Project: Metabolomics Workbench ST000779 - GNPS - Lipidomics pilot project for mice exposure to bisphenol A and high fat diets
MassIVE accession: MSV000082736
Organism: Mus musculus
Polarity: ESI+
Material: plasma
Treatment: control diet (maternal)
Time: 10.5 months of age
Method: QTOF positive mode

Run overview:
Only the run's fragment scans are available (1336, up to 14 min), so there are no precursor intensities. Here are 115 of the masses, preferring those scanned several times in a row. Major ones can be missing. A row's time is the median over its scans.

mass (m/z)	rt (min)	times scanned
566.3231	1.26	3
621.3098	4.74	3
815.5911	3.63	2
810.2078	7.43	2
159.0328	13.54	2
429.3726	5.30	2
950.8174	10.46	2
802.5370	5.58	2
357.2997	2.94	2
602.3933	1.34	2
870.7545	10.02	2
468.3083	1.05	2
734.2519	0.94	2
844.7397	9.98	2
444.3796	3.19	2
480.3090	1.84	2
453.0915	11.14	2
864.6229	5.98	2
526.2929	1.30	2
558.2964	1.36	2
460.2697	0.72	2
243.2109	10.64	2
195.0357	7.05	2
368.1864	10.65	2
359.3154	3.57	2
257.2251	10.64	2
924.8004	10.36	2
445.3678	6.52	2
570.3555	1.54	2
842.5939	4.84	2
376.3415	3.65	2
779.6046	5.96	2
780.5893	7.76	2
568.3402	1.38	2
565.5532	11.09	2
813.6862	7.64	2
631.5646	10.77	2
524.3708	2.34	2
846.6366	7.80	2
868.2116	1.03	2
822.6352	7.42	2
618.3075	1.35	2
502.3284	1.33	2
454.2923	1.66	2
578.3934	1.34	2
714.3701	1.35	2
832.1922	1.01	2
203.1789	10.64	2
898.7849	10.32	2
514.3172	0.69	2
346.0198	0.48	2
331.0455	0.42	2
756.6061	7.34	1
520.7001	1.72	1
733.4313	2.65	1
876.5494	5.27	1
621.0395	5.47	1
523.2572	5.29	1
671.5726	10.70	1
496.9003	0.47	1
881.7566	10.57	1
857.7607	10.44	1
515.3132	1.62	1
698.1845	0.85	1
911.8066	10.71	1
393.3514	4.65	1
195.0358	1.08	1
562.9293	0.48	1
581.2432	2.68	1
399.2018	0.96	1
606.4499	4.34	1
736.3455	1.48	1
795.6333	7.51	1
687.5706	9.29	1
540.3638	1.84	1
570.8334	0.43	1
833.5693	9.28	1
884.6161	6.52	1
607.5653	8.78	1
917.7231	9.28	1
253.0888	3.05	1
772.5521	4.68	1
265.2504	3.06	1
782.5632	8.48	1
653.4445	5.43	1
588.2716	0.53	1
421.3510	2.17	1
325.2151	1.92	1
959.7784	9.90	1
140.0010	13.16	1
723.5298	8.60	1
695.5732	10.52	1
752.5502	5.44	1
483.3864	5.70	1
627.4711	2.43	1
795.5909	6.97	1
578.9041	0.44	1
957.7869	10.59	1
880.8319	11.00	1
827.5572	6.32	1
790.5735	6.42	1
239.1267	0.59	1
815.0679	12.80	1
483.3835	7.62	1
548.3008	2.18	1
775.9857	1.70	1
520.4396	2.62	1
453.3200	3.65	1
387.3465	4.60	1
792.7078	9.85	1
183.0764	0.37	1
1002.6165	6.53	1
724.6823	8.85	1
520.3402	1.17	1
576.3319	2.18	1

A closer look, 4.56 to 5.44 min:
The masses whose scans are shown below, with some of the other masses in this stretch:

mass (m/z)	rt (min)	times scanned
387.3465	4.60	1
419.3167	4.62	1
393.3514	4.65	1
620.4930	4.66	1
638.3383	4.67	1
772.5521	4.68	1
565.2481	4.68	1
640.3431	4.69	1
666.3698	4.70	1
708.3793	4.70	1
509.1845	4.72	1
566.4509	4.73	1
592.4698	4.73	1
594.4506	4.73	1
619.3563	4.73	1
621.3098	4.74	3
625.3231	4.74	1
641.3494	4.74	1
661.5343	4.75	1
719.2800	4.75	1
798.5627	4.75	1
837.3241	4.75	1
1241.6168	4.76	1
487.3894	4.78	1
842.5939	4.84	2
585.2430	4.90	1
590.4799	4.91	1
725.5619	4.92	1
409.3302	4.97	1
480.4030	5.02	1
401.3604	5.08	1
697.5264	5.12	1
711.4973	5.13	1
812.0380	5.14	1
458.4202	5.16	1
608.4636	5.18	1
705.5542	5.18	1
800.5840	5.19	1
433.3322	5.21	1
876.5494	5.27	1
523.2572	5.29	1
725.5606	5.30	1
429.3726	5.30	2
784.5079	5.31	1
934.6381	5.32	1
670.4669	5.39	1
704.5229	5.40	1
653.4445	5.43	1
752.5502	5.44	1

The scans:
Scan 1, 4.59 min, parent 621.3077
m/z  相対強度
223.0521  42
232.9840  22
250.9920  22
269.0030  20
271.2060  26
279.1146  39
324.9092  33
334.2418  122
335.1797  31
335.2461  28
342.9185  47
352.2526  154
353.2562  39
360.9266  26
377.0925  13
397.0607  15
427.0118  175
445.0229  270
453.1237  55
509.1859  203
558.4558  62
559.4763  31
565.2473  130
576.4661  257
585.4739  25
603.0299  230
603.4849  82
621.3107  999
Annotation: Ion formula probably C33H51O7P2+. This scan alone may not settle the call.

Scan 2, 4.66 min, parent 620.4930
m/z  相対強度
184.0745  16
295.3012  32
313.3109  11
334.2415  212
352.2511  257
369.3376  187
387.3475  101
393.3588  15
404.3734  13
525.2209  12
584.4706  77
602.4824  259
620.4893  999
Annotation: Precursor loses H2O to 602.4824. Formula candidates: C34H70NO6S+, score 0.87. The first would be C34H69NO6S as [M+H]+. Under C34H70NO6S+: fragment formulas: 602.4824 C34H68NO5S+, 584.4706 C34H66NO4S+, 404.3734 C23H50NO4+, 387.3475 C23H47O4+, 369.3376 C23H45O3+, 352.2511 C17H38NO4S+, 334.2415 C17H36NO3S+, 313.3109 C20H41O2+, 295.3012 C20H39O+.

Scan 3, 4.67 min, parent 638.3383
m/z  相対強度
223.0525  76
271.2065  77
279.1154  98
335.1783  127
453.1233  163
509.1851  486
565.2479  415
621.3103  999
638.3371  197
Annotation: Ion formula probably C33H54NO7P2+. (p = 0.59).
Possible structures for C33H50O7P2 [M+NH4]+ (probability): CC(C)(C)c1ccc(OP2OCC3(CO2)COP(=O)(Oc2ccc(C(C)(C)C)cc2C(C)(C)C)OC3)c(C(C)(C)C)c1 (0.39) | none of these (0.61)
Peaks: 223.0525 C11H12O3P+ | 271.2065 C19H27O+ | 279.1154 C15H20O3P+ | 335.1783 C19H28O3P+ | 453.1233 C21H27O7P2+ | 509.1851 C25H35O7P2+ | 565.2479 C29H43O7P2+ | 621.3103 C33H51O7P2+ | 638.3371 precursor

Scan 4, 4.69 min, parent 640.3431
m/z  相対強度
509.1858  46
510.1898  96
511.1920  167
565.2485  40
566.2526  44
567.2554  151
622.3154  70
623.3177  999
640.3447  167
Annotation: Precursor loses NH3 to 623.3177. Formula candidates: C35H50N3O6S+, score 0.11.

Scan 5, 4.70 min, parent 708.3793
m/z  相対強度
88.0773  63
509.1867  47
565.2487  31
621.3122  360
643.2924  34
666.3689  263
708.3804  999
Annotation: Precursor loses C2H2O to 666.3689. Formula candidates: C33H58NO15+, score 0.60. Under C33H58NO15+: fragments: 666.3689 C31H56NO14+, 621.3122 C29H49O14+, 565.2487 C25H41O14+, 509.1867 C21H33O14+.

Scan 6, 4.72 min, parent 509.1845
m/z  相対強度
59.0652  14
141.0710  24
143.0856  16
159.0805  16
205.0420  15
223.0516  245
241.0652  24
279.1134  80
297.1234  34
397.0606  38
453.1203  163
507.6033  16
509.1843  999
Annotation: Reads as metal adduct ion. (p = 0.66)

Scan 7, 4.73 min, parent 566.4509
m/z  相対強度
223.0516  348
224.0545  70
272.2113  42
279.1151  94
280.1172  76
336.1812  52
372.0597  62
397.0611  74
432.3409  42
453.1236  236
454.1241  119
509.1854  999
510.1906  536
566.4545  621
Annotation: Ion formula probably C30H65NO6P+.

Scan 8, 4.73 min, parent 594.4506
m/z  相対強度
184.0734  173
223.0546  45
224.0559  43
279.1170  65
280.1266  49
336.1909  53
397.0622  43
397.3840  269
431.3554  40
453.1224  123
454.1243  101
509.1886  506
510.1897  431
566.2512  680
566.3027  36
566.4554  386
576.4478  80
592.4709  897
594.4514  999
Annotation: Ion formula probably C31H65NO7P+. Much of the strong signal is not assigned to this ion.

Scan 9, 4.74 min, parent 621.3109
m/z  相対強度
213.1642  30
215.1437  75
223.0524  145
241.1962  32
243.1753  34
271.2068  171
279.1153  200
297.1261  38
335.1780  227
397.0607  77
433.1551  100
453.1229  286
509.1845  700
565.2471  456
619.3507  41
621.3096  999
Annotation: Ion C33H51O7P2+, likely [M+H]+ of C33H50O7P2; structure open. (p = 0.96).
Peaks: 213.1642 C16H21+ | 215.1437 C15H19O+ | 223.0524 C11H12O3P+ | 241.1962 C18H25+ | 243.1753 C17H23O+ | 271.2068 C19H27O+ | 279.1153 C15H20O3P+ | 297.1261 C15H22O4P+ | 335.1780 C19H28O3P+ | 397.0607 C17H19O7P2+ | 433.1551 C19H31O7P2+ | 453.1229 C21H27O7P2+ | 509.1845 C25H35O7P2+ | 565.2471 C29H43O7P2+ | 621.3096 precursor

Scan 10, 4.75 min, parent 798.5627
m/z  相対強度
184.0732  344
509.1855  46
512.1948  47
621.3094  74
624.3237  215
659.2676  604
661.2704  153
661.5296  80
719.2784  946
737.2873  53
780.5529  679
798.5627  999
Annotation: Ion formula probably C44H81NO9P+. This scan alone may not settle the call.

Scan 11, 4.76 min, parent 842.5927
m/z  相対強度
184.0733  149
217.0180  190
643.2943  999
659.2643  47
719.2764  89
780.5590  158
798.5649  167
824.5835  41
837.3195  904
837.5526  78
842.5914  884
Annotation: Ion formula probably C46H85NO10P+. This scan alone may not settle the call. Much of the strong signal is not assigned to this ion.

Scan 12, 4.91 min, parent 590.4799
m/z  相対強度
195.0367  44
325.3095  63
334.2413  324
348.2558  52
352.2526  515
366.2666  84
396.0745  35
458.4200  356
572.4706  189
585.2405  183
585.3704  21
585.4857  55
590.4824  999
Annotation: Ion C33H68NO5S+, likely [M+H]+ of C33H67NO5S; structure open. This scan alone may not settle the call. (p = 0.77).
Peaks: 325.3095 C21H41O2+ | 334.2413 C17H36NO3S+ | 352.2526 C17H38NO4S+ | 366.2666 C18H40NO4S+ | 458.4200 C27H56NO4+ | 572.4706 C33H66NO4S+ | 590.4824 precursor

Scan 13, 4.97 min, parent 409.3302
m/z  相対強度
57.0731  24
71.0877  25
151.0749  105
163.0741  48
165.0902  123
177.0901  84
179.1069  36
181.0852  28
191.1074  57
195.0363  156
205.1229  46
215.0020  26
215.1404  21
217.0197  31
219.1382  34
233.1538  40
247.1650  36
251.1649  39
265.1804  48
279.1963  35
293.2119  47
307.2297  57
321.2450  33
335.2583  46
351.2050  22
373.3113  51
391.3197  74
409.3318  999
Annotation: Precursor loses H2O to 391.3197, 2 H2O to 373.3113.

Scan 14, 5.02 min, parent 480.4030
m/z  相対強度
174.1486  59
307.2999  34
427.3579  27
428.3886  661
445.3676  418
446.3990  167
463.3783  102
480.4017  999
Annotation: Precursor loses NH3 to 463.3783, H2O + NH3 to 445.3676. Formula candidates: C29H54NO4+, score 0.78. Under C29H54NO4+: assigned ions: 463.3783 C29H51O4+, 445.3676 C29H49O3+, 427.3579 C29H47O2+, 307.2999 C21H39O+, 174.1486 C9H20NO2+.

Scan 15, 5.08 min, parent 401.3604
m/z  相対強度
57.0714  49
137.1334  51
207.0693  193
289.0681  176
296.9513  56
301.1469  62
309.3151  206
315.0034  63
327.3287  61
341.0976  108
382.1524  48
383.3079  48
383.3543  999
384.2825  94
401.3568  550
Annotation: By mass alone: 137.1334 C10H17+. Formula candidates: C24H49O4+, score 0.11.

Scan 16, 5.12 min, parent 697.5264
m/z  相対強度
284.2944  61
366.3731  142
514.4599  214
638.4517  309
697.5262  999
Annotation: Ion formula probably C37H75N2NaO6P+. (p = 0.68).
Peaks: 284.2944 C18H38NO+ | 366.3731 C24H48NO+ | 514.4599 C32H61NNaO2+ | 638.4517 C34H66NNaO6P+ | 697.5262 precursor

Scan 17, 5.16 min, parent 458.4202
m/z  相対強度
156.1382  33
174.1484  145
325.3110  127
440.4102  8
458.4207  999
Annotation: Ion C27H56NO4+, likely [M+H]+ of C27H55NO4; structure open. (p = 0.94).
Possible structures for C27H55NO4 [M+H]+ (probability): CCCCCCCCCCCCCCCCCC(=O)OC(C)CN(CC(C)O)CC(C)O (in silico) (0.10) | none of these (0.90)
Peaks: 156.1382 C9H18NO+ | 325.3110 C21H41O2+ | 440.4102 C27H54NO3+ | 458.4207 precursor

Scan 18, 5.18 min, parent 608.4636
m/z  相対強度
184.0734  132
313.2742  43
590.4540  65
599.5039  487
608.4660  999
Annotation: Ion formula C32H67NO7P+; adduct and structure open.

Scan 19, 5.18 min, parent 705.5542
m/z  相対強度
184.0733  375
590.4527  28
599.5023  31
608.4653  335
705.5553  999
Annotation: Ion C38H78N2O7P+, likely [M+H]+ of C38H77N2O7P; structure open. This scan alone may not settle the call. (p = 0.74).
Peaks: 184.0733 C5H15NO4P+ | 608.4653 C32H67NO7P+ | 705.5553 precursor

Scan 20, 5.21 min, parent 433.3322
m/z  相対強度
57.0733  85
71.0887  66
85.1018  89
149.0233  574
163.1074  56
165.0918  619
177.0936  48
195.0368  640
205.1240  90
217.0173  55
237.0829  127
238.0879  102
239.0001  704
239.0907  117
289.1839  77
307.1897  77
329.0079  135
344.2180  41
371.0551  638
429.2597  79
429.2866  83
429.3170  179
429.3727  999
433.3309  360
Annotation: Ion C27H45O4+, likely [M+H]+ of C27H44O4; structure open. Much of the strong signal is not assigned to this ion.

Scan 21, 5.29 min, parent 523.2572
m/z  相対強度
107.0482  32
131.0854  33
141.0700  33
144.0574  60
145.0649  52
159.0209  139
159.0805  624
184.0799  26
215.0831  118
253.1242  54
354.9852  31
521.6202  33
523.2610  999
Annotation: By mass alone: 141.0700 C11H9+, 131.0854 C10H11+.

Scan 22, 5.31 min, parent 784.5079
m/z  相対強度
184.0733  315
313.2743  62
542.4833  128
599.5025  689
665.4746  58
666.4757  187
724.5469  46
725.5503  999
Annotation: Lipid: PS 36:4 (C42H74NO10P, [M+H]+).
Peaks: 313.2743 C19H37O3+ | 599.5025 C39H67O4+ | 665.4746 C35H70O9P+

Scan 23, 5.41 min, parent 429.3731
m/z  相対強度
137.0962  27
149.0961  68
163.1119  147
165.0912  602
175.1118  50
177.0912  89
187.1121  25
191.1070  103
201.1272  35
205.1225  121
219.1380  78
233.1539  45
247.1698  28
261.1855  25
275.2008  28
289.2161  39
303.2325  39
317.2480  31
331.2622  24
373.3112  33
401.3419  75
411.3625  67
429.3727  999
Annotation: Ion formula C29H49O2+; adduct and structure open. (p = 0.99).
Peaks: 137.0962 C9H13O+ | 149.0961 C10H13O+ | 163.1119 C11H15O+ | 165.0912 C10H13O2+ | 175.1118 C12H15O+ | 177.0912 C11H13O2+ | 187.1121 C13H15O+ | 191.1070 C12H15O2+ | 201.1272 C14H17O+ | 205.1225 C13H17O2+ | 219.1380 C14H19O2+ | 233.1539 C15H21O2+ | 247.1698 C16H23O2+ | 261.1855 C17H25O2+ | 275.2008 C18H27O2+ | 289.2161 C19H29O2+ | 303.2325 C20H31O2+ | 317.2480 C21H33O2+ | 373.3112 C25H41O2+ | 401.3419 C27H45O2+ | 411.3625 C29H47O+ | 429.3727 precursor

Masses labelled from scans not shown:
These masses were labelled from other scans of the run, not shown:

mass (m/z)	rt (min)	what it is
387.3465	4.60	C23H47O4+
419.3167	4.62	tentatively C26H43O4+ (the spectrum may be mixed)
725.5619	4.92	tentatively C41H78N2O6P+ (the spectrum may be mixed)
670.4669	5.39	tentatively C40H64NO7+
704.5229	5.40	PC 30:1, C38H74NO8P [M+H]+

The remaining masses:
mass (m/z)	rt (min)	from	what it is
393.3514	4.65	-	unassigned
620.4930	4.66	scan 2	unassigned
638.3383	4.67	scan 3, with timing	probably [M+NH4]+ of the molecule that gives 621.3098 (C33H50O7P2)
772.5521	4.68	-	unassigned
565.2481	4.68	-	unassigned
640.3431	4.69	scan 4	unassigned
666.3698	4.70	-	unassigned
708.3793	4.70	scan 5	unassigned
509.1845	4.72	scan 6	probably a metal adduct ion
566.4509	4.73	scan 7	tentatively C30H65NO6P+
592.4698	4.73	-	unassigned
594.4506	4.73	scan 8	tentatively C31H65NO7P+ (the spectrum may be mixed)
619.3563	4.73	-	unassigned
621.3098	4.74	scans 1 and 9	probably C33H50O7P2 [M+H]+
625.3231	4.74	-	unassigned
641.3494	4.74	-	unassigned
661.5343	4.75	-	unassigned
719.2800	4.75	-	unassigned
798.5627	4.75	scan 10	tentatively C44H81NO9P+
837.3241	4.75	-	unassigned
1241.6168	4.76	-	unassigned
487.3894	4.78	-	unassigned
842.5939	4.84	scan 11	tentatively C46H85NO10P+ (the spectrum may be mixed)
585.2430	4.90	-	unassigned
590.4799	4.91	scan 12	probably C33H67NO5S [M+H]+
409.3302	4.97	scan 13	unassigned
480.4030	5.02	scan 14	unassigned
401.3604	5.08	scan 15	unassigned
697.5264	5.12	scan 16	tentatively C37H75N2NaO6P+
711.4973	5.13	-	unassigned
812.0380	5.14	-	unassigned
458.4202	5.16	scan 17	probably C27H55NO4 [M+H]+
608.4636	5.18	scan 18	probably C32H67NO7P+
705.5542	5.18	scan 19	probably C38H77N2O7P [M+H]+
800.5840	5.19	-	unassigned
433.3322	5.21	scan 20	probably C27H44O4 [M+H]+ (the spectrum may be mixed)
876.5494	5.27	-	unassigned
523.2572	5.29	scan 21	unassigned
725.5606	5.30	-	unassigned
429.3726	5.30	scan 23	C29H49O2+
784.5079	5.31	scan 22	PS 36:4, C42H74NO10P [M+H]+
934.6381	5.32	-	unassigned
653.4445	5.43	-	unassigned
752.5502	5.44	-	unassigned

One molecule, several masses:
- At 4.74 min, 2 masses probably come from one molecule, C33H50O7P2: 621.3098 [M+H]+ and 638.3383 [M+NH4]+.